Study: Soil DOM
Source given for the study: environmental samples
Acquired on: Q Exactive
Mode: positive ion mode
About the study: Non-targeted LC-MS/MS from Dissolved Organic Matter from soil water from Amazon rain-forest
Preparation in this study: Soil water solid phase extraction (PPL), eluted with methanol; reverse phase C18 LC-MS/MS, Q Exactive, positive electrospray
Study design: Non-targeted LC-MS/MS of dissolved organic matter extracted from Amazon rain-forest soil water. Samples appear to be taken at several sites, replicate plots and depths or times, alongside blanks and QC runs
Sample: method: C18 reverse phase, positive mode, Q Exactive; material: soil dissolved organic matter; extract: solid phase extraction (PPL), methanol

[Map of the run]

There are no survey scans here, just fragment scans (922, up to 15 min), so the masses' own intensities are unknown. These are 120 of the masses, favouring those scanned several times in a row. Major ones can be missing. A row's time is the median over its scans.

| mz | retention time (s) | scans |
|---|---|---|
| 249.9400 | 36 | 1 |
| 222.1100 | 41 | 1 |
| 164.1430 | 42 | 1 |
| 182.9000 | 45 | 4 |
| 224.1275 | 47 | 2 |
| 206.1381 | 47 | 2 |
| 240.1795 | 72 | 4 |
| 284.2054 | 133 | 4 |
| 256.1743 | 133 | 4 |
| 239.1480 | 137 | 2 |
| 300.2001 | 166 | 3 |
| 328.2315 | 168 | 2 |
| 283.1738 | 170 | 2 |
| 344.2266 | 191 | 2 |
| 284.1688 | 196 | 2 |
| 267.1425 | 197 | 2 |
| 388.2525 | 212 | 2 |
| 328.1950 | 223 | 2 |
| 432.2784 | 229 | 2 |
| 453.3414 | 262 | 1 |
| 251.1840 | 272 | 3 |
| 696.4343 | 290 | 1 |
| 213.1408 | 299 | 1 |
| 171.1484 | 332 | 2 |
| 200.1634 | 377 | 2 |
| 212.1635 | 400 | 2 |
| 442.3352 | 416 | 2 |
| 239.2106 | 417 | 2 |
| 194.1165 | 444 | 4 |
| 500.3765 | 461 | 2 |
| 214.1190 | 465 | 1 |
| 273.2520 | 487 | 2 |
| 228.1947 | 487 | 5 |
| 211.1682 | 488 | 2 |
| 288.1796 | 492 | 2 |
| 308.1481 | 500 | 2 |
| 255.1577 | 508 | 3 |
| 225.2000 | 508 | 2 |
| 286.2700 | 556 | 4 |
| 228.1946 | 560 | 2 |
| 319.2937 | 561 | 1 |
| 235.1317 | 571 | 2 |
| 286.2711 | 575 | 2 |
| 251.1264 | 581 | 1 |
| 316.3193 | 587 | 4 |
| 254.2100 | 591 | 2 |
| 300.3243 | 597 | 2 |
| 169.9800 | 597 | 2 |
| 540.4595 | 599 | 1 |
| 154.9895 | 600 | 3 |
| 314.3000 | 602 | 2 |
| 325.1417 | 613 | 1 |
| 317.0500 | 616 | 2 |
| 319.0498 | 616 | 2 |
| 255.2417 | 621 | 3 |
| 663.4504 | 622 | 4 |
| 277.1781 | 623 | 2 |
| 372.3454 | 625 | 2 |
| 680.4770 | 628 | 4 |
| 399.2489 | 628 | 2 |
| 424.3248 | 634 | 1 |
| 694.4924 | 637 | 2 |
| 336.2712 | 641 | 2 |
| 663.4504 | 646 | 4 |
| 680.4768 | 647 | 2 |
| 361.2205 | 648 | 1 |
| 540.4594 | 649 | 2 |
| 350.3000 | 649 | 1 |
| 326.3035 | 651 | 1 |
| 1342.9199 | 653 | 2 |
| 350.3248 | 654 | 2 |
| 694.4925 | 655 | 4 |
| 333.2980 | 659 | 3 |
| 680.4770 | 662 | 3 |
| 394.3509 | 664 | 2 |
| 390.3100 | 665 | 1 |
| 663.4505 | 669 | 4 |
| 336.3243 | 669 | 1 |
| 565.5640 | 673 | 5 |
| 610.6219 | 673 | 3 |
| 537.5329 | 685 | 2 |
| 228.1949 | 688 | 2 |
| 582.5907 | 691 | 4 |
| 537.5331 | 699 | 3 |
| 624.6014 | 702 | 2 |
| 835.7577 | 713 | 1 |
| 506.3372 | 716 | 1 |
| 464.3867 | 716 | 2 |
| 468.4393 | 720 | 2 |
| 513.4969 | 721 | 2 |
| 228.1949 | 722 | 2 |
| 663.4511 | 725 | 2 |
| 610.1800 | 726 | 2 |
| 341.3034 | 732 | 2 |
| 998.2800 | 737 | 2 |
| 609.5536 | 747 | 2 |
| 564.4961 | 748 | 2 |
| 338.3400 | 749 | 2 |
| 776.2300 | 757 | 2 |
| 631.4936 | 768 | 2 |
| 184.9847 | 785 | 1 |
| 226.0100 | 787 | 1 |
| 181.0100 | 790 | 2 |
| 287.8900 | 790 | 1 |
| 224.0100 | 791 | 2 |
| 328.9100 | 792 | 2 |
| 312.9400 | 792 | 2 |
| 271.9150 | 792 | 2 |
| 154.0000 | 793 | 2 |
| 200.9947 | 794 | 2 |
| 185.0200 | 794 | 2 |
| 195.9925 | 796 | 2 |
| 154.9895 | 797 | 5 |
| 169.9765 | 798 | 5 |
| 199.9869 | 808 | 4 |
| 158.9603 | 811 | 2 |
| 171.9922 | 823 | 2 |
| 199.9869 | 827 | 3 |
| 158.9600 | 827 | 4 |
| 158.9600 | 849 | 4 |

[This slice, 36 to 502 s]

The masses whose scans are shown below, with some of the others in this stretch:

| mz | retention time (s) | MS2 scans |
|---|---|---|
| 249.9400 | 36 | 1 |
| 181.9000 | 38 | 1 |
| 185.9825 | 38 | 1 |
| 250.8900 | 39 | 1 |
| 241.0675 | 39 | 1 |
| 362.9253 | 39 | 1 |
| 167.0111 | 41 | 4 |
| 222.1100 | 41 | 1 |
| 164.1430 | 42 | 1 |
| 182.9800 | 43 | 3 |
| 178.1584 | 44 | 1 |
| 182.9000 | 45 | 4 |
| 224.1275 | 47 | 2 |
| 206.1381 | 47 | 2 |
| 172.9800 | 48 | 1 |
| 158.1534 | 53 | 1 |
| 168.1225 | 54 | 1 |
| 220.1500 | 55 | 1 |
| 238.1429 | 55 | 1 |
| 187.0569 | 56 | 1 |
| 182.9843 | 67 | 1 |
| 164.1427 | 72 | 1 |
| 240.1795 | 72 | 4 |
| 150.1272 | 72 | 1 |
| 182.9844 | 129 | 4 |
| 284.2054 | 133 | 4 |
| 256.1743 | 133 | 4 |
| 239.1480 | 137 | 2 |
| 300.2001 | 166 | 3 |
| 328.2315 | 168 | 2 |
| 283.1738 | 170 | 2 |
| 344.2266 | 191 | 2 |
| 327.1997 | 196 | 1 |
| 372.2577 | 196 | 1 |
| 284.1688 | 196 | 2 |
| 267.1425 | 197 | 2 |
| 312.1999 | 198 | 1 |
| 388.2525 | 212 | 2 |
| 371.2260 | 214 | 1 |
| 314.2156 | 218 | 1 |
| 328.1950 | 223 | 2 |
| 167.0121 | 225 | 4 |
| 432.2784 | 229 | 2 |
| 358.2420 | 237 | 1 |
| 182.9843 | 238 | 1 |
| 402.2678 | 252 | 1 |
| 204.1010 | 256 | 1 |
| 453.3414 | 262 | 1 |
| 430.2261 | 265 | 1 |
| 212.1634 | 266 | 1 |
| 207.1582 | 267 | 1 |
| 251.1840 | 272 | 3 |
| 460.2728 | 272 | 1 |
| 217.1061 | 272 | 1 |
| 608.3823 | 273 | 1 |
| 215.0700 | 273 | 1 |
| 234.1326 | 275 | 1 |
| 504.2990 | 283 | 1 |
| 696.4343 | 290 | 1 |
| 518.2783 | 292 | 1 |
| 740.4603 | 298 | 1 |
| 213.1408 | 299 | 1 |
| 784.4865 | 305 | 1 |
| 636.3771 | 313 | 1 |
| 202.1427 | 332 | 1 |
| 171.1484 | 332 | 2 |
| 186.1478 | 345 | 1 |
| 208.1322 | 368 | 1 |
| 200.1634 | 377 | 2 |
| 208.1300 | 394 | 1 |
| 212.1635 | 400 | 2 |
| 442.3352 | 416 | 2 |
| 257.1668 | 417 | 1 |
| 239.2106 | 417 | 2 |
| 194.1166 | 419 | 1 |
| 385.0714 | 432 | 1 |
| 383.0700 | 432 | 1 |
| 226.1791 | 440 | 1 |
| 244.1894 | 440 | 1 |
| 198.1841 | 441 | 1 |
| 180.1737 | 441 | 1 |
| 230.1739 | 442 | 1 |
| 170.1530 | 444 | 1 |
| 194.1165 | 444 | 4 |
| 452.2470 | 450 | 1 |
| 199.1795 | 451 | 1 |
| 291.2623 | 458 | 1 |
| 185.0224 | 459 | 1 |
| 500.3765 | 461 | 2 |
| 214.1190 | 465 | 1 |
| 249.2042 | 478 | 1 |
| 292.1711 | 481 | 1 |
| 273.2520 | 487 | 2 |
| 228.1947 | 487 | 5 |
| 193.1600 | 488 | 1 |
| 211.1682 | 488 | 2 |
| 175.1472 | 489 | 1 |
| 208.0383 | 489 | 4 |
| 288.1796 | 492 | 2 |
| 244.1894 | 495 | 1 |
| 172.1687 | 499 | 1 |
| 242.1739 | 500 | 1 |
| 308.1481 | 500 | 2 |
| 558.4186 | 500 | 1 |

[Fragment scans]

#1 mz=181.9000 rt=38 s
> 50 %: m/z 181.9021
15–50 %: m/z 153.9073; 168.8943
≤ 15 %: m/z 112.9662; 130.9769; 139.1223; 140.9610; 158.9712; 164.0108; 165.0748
Likely inorganic or metal-containing ion. (p = 0.80)

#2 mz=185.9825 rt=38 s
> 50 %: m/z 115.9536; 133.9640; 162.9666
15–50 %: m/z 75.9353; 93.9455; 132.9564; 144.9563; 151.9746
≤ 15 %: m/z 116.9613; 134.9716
Likely inorganic or metal-containing ion. (p = 0.80)

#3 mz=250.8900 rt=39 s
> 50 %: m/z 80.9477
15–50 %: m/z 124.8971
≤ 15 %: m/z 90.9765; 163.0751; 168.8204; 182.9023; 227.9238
Likely inorganic or metal-containing ion. (p = 0.80)

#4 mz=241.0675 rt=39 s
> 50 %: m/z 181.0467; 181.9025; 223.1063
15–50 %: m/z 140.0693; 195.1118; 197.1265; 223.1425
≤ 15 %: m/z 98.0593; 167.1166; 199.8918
Tentative composition C9H14NaO6+. Another ion of the same compound would help confirm this.

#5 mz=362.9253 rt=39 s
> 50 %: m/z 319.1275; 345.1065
Likely salt cluster ion. This scan alone may not settle the call. (p = 0.75)

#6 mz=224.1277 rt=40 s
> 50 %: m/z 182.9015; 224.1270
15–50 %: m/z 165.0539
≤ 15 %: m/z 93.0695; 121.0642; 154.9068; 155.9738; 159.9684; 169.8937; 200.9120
Ion formula C12H18NO3+; adduct and structure open. This scan alone may not settle the call.

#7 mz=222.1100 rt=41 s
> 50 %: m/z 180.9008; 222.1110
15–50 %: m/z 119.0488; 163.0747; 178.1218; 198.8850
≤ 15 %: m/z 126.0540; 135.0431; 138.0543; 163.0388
Ion C12H16NO3+, likely [M+H]+ of C12H15NO3; structure open.

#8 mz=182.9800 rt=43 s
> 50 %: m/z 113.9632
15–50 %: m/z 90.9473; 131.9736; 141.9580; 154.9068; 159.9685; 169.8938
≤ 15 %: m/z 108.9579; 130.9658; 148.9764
Likely inorganic or metal-containing ion. (p = 0.80)

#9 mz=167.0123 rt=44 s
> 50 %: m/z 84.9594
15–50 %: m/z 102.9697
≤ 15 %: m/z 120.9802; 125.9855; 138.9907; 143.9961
Likely inorganic or metal-containing ion. (p = 0.80)

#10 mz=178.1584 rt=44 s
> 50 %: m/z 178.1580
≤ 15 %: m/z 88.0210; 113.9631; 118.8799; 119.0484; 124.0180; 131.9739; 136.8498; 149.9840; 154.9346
No confident formula. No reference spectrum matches.

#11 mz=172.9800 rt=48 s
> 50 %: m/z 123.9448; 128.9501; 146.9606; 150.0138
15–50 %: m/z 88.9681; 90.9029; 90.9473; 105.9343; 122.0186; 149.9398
Likely inorganic or metal-containing ion. (p = 0.80)

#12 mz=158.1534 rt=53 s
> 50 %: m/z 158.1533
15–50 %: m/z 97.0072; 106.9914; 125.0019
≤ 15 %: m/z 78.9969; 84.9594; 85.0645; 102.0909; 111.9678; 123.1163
Tentative composition C9H20NO+. This scan alone may not settle the call.

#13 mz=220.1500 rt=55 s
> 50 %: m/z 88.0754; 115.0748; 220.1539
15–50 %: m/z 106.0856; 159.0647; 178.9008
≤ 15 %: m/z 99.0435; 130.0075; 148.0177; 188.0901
No confident formula. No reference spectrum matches.

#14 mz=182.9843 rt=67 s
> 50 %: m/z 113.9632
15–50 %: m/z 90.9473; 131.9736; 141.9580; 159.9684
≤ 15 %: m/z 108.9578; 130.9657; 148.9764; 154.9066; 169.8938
Reads as iron adduct ion (FeC5H7N2O2+). (p = 0.91)

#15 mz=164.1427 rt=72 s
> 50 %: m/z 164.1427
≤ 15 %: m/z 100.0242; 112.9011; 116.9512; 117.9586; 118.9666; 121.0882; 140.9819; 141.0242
Tentative composition C11H18N+.

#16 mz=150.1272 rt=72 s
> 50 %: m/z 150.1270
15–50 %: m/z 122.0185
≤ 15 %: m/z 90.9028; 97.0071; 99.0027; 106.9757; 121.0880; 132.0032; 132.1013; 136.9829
Ion formula C10H16N+; adduct and structure open.

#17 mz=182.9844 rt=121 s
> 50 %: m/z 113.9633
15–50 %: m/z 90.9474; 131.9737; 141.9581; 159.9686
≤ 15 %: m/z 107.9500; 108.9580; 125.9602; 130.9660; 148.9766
Reads as iron adduct ion (FeC5H7N2O2+). (p = 0.91)

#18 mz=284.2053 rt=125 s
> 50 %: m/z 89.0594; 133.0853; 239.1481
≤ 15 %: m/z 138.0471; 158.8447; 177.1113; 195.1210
Tentatively 3,6,9,12,15-Pentaoxaheptadecan-1-ol, CCOCCOCCOCCOCCOCCO (C12H26O6, [M+NH4]+). (p = 0.54). Class: Organooxygen compounds.
Fragment ions:
89.0594 C4H9O2+
133.0853 C6H13O3+
195.1210 C8H19O5+ (C4H11NO lost)
239.1481 C10H23O6+ (C2H7N lost)
Ranked candidates for C12H26O6 [M+NH4]+:
0.54 3,6,9,12,15-Pentaoxaheptadecan-1-ol, CCOCCOCCOCCOCCOCCO
0.46 other

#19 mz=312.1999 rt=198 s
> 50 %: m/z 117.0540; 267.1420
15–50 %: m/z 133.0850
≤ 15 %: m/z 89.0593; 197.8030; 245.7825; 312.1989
Ion C13H30NO7+, likely [M+NH4]+ of C13H26O7; structure open. (p = 0.90).
Fragment ions:
89.0593 C4H9O2+
117.0540 C5H9O3+
133.0850 C6H13O3+ (C7H17NO4 lost)
267.1420 C11H23O7+ (C2H7N lost)
312.1989 C13H30NO7+ (precursor)
Ranked candidates for C13H26O7 [M+NH4]+:
0.08 CCOCCOCCOCCOCCOCC(=O)OC
0.07 CCOC(=O)CCOCCOCCOCCOCCO
0.85 other

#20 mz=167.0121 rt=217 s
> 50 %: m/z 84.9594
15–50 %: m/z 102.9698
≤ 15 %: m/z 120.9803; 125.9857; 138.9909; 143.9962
Likely inorganic or metal-containing ion. (p = 0.80)

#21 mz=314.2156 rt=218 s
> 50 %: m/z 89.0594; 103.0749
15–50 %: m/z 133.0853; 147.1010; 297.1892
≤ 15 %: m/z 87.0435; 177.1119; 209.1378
Likely hexaethylene glycol monomethyl ether, COCCOCCOCCOCCOCCOCCO (C13H28O7, [M+NH4]+). (p = 0.80). Class: Organooxygen compounds.
Fragment ions:
89.0594 C4H9O2+
103.0749 C5H11O2+ from *CCOCCOC
133.0853 C6H13O3+
147.1010 C7H15O3+ from *CCOCCOCCOC
297.1892 C13H29O7+ (NH3 lost)
Ranked candidates for C13H28O7 [M+NH4]+:
0.80 hexaethylene glycol monomethyl ether, COCCOCCOCCOCCOCCOCCO
0.20 other

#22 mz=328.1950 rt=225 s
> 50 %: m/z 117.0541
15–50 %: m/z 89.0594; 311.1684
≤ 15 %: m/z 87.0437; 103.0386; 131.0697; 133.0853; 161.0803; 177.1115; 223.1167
Likely COC(=O)COCCOCCOCCOCCOCCO (C13H26O8, [M+NH4]+). (p = 0.73). Class: Carboxylic acids and derivatives.
Fragment ions:
89.0594 C4H9O2+ from *CCOCCO
117.0541 C5H9O3+
133.0853 C6H13O3+ from *CCOCCOCCO
161.0803 C7H13O4+
177.1115 C8H17O4+ from *CCOCCOCCOCCO
311.1684 C13H27O8+ (NH3 lost)
Ranked candidates for C13H26O8 [M+NH4]+:
0.73 COC(=O)COCCOCCOCCOCCOCCO
0.27 other

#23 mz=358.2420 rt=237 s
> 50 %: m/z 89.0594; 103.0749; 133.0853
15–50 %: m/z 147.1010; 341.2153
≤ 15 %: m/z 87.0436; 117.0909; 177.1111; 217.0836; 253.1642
Likely COCCOCCOCCOCCOCCOCCOCCO (C15H32O8, [M+NH4]+). (p = 0.76). Class: Organooxygen compounds.
Fragment ions:
89.0594 C4H9O2+
103.0749 C5H11O2+ from *CCOCCOC
133.0853 C6H13O3+
147.1010 C7H15O3+ from *CCOCCOCCOC
177.1111 C8H17O4+
341.2153 C15H33O8+ (NH3 lost)
Ranked candidates for C15H32O8 [M+NH4]+:
0.76 COCCOCCOCCOCCOCCOCCOCCO
0.24 other

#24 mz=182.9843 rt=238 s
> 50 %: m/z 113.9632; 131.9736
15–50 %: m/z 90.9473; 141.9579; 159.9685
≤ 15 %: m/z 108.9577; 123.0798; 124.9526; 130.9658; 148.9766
Likely inorganic or metal-containing ion. (p = 0.80)

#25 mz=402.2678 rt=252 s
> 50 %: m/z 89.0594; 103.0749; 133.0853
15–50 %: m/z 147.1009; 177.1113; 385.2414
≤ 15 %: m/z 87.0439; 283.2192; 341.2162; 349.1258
Likely COCCOCCOCCOCCOCCOCCOCCOCCO (C17H36O9, [M+NH4]+). (p = 0.76). Class: Organooxygen compounds.
Fragment ions:
89.0594 C4H9O2+
103.0749 C5H11O2+ from *CCOCCOC
133.0853 C6H13O3+
147.1009 C7H15O3+ from *CCOCCOCCOC
177.1113 C8H17O4+
385.2414 C17H37O9+ (NH3 lost)
Ranked candidates for C17H36O9 [M+NH4]+:
0.76 COCCOCCOCCOCCOCCOCCOCCOCCO
0.24 other

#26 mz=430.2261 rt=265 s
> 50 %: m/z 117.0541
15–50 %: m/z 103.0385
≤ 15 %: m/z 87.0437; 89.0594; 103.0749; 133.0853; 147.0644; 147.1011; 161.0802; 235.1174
Likely COC(=O)COCCOCCOCCOCCOCCOCCOCC(=O)O (C17H32O11, [M+NH4]+). (p = 0.74). Class: Carboxylic acids and derivatives.
Fragment ions:
103.0385 C4H7O3+
103.0749 C5H11O2+
117.0541 C5H9O3+ from *CCOCC(=O)OC
147.0644 C6H11O4+
161.0802 C7H13O4+ from *CCOCCOCC(=O)OC
Ranked candidates for C17H32O11 [M+NH4]+:
0.74 COC(=O)COCCOCCOCCOCCOCCOCCOCC(=O)O
0.26 other

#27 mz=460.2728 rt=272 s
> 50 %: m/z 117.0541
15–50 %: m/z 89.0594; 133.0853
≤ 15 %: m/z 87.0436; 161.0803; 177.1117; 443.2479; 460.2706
Likely COC(=O)COCCOCCOCCOCCOCCOCCOCCOCCO (C19H38O11, [M+NH4]+). (p = 0.74). Class: Carboxylic acids and derivatives.
Fragment ions:
89.0594 C4H9O2+ from *CCOCCO
117.0541 C5H9O3+
133.0853 C6H13O3+ from *CCOCCOCCO
161.0803 C7H13O4+
177.1117 C8H17O4+ from *CCOCCOCCOCCO
443.2479 C19H39O11+ (NH3 lost)
460.2706 C19H42NO11+ (precursor)
Ranked candidates for C19H38O11 [M+NH4]+:
0.74 COC(=O)COCCOCCOCCOCCOCCOCCOCCOCCO
0.05 O=C(O)CCOCCOCCOCCOCCOCCOCCOCCOCCO
0.21 other

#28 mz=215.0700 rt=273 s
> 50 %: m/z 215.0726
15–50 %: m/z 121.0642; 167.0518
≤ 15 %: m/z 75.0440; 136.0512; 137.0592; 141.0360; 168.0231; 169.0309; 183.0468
Ion C10H15O3S+, likely [M+H]+ of C10H14O3S; structure open. (p = 0.73).
Fragment ions:
75.0440 C3H7O2+ (C7H8OS lost)
121.0642 C8H9O+ (C2H6O2S lost)
136.0512 C8H8O2+•
137.0592 C8H9O2+ (C2H6OS lost)
141.0360 C7H9OS+ (C3H6O2 lost)
167.0518 C9H11OS+ (CH4O2 lost)
169.0309 C8H9O2S+ (C2H6O lost)
183.0468 C9H11O2S+ (CH4O lost)
215.0726 C10H15O3S+ (precursor)

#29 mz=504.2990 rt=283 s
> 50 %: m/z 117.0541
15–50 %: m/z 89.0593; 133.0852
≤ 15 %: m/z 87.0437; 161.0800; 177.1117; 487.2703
Likely COC(=O)COCCOCCOCCOCCOCCOCCOCCOCCOCCO (C21H42O12, [M+NH4]+). (p = 0.79). Class: Carboxylic acids and derivatives.
Fragment ions:
87.0437 C4H7O2+
89.0593 C4H9O2+ from *CCOCCO
117.0541 C5H9O3+
133.0852 C6H13O3+ from *CCOCCOCCO
161.0800 C7H13O4+
177.1117 C8H17O4+ from *CCOCCOCCOCCO
Ranked candidates for C21H42O12 [M+NH4]+:
0.79 COC(=O)COCCOCCOCCOCCOCCOCCOCCOCCOCCO
0.21 other

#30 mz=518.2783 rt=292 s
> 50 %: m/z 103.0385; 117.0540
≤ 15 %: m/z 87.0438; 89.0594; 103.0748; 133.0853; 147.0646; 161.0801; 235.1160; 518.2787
Tentatively COC(=O)COCCOCCOCCOCCOCCOCCOCCOCCOCC(=O)O (C21H40O13, [M+NH4]+). (p = 0.67). Class: Carboxylic acids and derivatives.
Fragment ions:
87.0438 C4H7O2+
89.0594 C4H9O2+
103.0385 C4H7O3+
103.0748 C5H11O2+
117.0540 C5H9O3+
133.0853 C6H13O3+
147.0646 C6H11O4+
161.0801 C7H13O4+
518.2787 C21H44NO13+ (precursor)
Ranked candidates for C21H40O13 [M+NH4]+:
0.67 COC(=O)COCCOCCOCCOCCOCCOCCOCCOCCOCC(=O)O
0.33 other

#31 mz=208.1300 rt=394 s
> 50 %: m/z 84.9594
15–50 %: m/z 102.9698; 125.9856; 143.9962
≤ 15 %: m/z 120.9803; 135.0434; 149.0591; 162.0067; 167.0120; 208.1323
Tentative composition C10H19NNaO2+. Another ion of the same compound would help confirm this. Some main peaks are unassigned, so the spectrum may be mixed.

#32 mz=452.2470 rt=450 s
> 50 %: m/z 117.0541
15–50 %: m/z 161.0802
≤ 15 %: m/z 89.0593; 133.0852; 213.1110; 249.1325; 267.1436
Tentative composition C20H38NO10+. (p = 0.80).
Fragment ions:
117.0541 C5H9O3+
161.0802 C7H13O4+
213.1110 C11H17O4+
249.1325 C11H21O6+
267.1436 C11H23O7+ (C9H15NO3 lost)

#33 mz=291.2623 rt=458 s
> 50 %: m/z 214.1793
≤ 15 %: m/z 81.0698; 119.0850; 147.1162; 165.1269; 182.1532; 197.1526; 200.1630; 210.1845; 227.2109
Tentative formulas, best first: C15H35N2O3+ 0.20. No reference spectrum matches.

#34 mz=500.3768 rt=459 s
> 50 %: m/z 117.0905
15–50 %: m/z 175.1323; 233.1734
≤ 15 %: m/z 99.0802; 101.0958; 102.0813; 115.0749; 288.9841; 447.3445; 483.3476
Likely PPG (8), CC(O)COC(C)COC(C)COC(C)COC(C)COC(C)COC(C)COC(C)CO (C24H50O9, [M+NH4]+). (p = 0.77). Class: Organooxygen compounds.
Fragment ions:
115.0749 C6H11O2+
117.0905 C6H13O2+
175.1323 C9H19O3+
233.1734 C12H25O4+
Ranked candidates for C24H50O9 [M+NH4]+:
0.77 PPG (8), CC(O)COC(C)COC(C)COC(C)COC(C)COC(C)COC(C)COC(C)CO
0.05 OCCCOCCCOCCCOCCCOCCCOCCCOCCCOCCCO
0.04 CC(O)COC(C)COC(C)COC(C)COCC(C)OCC(C)OCC(C)OCC(C)O
0.14 other

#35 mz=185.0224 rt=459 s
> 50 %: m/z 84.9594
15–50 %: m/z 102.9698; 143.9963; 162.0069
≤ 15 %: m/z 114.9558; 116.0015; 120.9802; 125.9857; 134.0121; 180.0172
Reads as calcium adduct ion (CaC5H9N2O3+). (p = 0.93)

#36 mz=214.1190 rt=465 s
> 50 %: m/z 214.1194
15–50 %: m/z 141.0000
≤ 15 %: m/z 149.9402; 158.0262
Ion formula C12H17NNaO+; adduct and structure open. Another ion of the same compound would help confirm this.

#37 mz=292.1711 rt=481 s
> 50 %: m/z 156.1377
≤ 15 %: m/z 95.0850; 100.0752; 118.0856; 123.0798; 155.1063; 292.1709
Fragments with one fitting formula: 156.1377 C9H18NO+, 100.0752 C5H10NO+. Tentative formulas, best first: C17H26NOS+ 0.29. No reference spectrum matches.

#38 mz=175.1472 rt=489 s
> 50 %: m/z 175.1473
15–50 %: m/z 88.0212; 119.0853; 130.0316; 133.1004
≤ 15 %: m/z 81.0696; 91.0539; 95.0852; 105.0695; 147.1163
Ion formula C13H19+; adduct and structure open. This scan alone may not settle the call. (p = 0.98).
Fragment ions:
81.0696 C6H9+ (C7H10 lost)
91.0539 C7H7+ (C6H12 lost)
95.0852 C7H11+ (C6H8 lost)
105.0695 C8H9+ (C5H10 lost)
119.0853 C9H11+ (C4H8 lost)
133.1004 C10H13+ (C3H6 lost)
147.1163 C11H15+ (C2H4 lost)
175.1473 C13H19+ (precursor)

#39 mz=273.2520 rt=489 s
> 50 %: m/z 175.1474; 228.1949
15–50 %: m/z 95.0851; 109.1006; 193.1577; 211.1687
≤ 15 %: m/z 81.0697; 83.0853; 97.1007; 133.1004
Tentative composition C15H33N2O2+. Another ion of the same compound would help confirm this. (p = 0.64).
Fragment ions:
81.0697 C6H9+
83.0853 C6H11+ (C9H22N2O2 lost)
95.0851 C7H11+
97.1007 C7H13+ (C8H20N2O2 lost)
109.1006 C8H13+
133.1004 C10H13+
228.1949 C13H26NO2+ (C2H7N lost)

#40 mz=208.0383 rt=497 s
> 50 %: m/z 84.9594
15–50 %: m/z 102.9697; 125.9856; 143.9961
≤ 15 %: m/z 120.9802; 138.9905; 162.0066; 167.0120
Reads as calcium adduct ion (CaC7H10N3O2+). (p = 0.80)

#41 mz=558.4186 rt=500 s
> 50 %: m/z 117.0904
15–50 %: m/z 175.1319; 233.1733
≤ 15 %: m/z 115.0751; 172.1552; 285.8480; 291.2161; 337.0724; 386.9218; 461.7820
Tentatively PPG (9), CC(O)COC(C)COC(C)COC(C)COC(C)COC(C)COC(C)COC(C)COC(C)CO (C27H56O10, [M+NH4]+). (p = 0.66). Class: Organooxygen compounds.
Fragment ions:
115.0751 C6H11O2+
117.0904 C6H13O2+
175.1319 C9H19O3+
233.1733 C12H25O4+
Ranked candidates for C27H56O10 [M+NH4]+:
0.66 PPG (9), CC(O)COC(C)COC(C)COC(C)COC(C)COC(C)COC(C)COC(C)COC(C)CO
0.34 other

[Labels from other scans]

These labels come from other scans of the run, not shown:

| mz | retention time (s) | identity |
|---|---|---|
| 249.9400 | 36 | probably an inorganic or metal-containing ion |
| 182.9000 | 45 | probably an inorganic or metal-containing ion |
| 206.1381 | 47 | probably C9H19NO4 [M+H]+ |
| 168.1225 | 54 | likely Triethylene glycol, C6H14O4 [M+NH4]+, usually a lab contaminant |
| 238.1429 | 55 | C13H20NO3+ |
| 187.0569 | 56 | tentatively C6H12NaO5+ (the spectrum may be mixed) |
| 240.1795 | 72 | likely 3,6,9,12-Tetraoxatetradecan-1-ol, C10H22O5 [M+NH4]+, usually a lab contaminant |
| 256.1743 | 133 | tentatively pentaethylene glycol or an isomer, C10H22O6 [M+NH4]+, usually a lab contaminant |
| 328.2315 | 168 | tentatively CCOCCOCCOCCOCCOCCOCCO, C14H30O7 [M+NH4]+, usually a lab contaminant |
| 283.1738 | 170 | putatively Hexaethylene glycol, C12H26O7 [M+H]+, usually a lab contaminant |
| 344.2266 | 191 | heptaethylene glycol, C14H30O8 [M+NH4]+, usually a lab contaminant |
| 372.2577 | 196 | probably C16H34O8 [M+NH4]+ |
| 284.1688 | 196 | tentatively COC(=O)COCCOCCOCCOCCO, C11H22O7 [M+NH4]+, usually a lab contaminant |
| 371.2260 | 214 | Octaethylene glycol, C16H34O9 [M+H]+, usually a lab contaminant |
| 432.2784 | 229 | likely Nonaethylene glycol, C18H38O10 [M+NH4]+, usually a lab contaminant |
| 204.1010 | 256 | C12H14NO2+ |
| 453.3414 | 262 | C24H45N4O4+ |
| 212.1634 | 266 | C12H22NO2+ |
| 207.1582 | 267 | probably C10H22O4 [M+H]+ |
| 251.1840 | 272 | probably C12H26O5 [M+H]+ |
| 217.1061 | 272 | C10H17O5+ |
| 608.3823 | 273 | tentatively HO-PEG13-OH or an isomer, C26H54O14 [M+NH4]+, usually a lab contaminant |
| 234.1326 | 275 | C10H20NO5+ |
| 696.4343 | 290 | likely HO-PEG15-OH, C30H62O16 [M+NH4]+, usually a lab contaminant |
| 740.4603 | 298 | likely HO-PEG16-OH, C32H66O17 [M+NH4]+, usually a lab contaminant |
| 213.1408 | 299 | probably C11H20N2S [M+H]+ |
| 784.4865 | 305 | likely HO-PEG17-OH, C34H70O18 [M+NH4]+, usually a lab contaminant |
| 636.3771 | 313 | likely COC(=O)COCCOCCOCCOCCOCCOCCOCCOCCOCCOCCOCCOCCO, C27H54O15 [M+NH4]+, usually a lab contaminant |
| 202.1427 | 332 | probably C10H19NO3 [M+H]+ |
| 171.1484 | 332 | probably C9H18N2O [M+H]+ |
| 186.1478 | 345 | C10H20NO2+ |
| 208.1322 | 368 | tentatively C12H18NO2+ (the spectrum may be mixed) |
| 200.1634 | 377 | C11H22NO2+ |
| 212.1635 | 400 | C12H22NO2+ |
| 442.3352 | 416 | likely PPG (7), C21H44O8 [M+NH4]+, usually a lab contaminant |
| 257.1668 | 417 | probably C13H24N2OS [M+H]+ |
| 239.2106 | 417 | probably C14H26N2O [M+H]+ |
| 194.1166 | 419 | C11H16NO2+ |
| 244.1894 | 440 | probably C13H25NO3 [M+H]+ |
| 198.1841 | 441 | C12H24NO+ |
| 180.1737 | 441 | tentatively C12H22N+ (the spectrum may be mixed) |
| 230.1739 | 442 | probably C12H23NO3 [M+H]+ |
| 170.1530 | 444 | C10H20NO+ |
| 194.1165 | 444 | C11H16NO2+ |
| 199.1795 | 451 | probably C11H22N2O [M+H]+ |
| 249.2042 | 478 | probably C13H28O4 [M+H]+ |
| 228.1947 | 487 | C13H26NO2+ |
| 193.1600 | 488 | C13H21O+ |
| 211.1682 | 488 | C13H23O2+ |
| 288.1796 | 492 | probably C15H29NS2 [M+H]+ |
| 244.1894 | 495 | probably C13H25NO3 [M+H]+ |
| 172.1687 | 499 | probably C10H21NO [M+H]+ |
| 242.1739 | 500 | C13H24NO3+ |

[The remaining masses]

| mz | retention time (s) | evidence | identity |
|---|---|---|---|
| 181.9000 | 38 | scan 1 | probably an inorganic or metal-containing ion |
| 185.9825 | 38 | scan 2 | probably an inorganic or metal-containing ion |
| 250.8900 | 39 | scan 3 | probably an inorganic or metal-containing ion |
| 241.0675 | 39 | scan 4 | tentatively C9H14NaO6+ |
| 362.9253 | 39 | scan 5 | probably a salt cluster ion |
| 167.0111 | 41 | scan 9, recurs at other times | probably an inorganic or metal-containing ion (perhaps background, or a peak's tail) |
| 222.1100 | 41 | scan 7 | probably C12H15NO3 [M+H]+ |
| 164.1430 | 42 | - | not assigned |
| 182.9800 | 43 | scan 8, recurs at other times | probably an inorganic or metal-containing ion (perhaps background, or a peak's tail) |
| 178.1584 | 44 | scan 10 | not assigned |
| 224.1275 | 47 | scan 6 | probably C12H18NO3+ |
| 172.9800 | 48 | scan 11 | probably an inorganic or metal-containing ion |
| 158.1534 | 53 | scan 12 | tentatively C9H20NO+ |
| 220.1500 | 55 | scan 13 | not assigned |
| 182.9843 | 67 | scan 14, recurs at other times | probably an iron adduct ion (perhaps background, or a peak's tail) |
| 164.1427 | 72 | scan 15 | tentatively C11H18N+ |
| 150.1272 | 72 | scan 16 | probably C10H16N+ |
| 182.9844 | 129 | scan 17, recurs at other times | probably an iron adduct ion (perhaps background, or a peak's tail) |
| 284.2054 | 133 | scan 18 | tentatively 3,6,9,12,15-Pentaoxaheptadecan-1-ol, C12H26O6 [M+NH4]+, usually a lab contaminant |
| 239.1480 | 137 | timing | probably [M+H]+ of the molecule that gives 256.1743 (tentatively pentaethylene glycol or an isomer), usually a lab contaminant |
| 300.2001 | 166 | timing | probably [M+NH4]+ of the molecule that gives 283.1738 (putatively Hexaethylene glycol), usually a lab contaminant |
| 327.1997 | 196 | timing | probably [M+H]+ of the molecule that gives 344.2266 (heptaethylene glycol), usually a lab contaminant |
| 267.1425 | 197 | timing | probably [M+H]+ of the molecule that gives 284.1688 (tentatively COC(=O)COCCOCCOCCOCCO), usually a lab contaminant |
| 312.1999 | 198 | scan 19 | probably C13H26O7 [M+NH4]+ |
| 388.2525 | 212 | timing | probably [M+NH4]+ of the molecule that gives 371.2260 (Octaethylene glycol), usually a lab contaminant |
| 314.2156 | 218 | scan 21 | likely hexaethylene glycol monomethyl ether, C13H28O7 [M+NH4]+, usually a lab contaminant |
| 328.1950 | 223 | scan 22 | likely COC(=O)COCCOCCOCCOCCOCCO, C13H26O8 [M+NH4]+, usually a lab contaminant |
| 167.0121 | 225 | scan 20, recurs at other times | probably an inorganic or metal-containing ion (perhaps background, or a peak's tail) |
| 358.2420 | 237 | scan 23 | likely COCCOCCOCCOCCOCCOCCOCCO, C15H32O8 [M+NH4]+, usually a lab contaminant |
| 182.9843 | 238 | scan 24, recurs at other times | probably an inorganic or metal-containing ion (perhaps background, or a peak's tail) |
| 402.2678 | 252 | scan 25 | likely COCCOCCOCCOCCOCCOCCOCCOCCO, C17H36O9 [M+NH4]+, usually a lab contaminant |
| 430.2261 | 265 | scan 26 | likely COC(=O)COCCOCCOCCOCCOCCOCCOCC(=O)O, C17H32O11 [M+NH4]+, usually a lab contaminant |
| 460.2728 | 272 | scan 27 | likely COC(=O)COCCOCCOCCOCCOCCOCCOCCOCCO, C19H38O11 [M+NH4]+, usually a lab contaminant |
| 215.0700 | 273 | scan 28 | probably C10H14O3S [M+H]+ |
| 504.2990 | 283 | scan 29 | likely COC(=O)COCCOCCOCCOCCOCCOCCOCCOCCOCCO, C21H42O12 [M+NH4]+, usually a lab contaminant |
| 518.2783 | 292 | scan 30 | tentatively COC(=O)COCCOCCOCCOCCOCCOCCOCCOCCOCC(=O)O, C21H40O13 [M+NH4]+, usually a lab contaminant |
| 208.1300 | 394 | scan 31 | tentatively C10H19NNaO2+ (the spectrum may be mixed) |
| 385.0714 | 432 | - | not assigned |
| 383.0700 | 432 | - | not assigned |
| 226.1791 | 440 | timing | probably [M+H-H2O]+ of the molecule that gives 244.1894 (C13H25NO3) |
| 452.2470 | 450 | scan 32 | tentatively C20H38NO10+ |
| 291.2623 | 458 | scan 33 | not assigned |
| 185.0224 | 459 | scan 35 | probably a calcium adduct ion |
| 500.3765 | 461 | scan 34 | likely PPG (8), C24H50O9 [M+NH4]+, usually a lab contaminant |
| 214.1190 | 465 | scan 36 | probably C12H17NNaO+ |
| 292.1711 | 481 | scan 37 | not assigned |
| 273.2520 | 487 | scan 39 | tentatively C15H33N2O2+ |
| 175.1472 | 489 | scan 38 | probably C13H19+ |
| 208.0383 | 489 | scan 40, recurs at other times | probably a calcium adduct ion (perhaps background, or a peak's tail) |
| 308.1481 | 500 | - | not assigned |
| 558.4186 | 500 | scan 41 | tentatively PPG (9), C27H56O10 [M+NH4]+, usually a lab contaminant |

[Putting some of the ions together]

- At 133 s, 2 masses probably come from one molecule, tentatively pentaethylene glycol or an isomer (C10H22O6), usually a lab contaminant: 256.1743 [M+NH4]+ and 239.1480 [M+H]+.
- At 170 s, 2 masses probably come from one molecule, putatively Hexaethylene glycol (C12H26O7), usually a lab contaminant: 283.1738 [M+H]+ and 300.2001 [M+NH4]+.
- At 191 s, 2 masses probably come from one molecule, heptaethylene glycol (C14H30O8), usually a lab contaminant: 344.2266 [M+NH4]+ and 327.1997 [M+H]+.
- At 196 s, 2 masses probably come from one molecule, tentatively COC(=O)COCCOCCOCCOCCO (C11H22O7), usually a lab contaminant: 284.1688 [M+NH4]+ and 267.1425 [M+H]+.
- At 214 s, 2 masses probably come from one molecule, Octaethylene glycol (C16H34O9), usually a lab contaminant: 371.2260 [M+H]+ and 388.2525 [M+NH4]+.
- At 440 s, 2 masses probably come from one molecule, C13H25NO3: 244.1894 [M+H]+ and 226.1791 [M+H-H2O]+.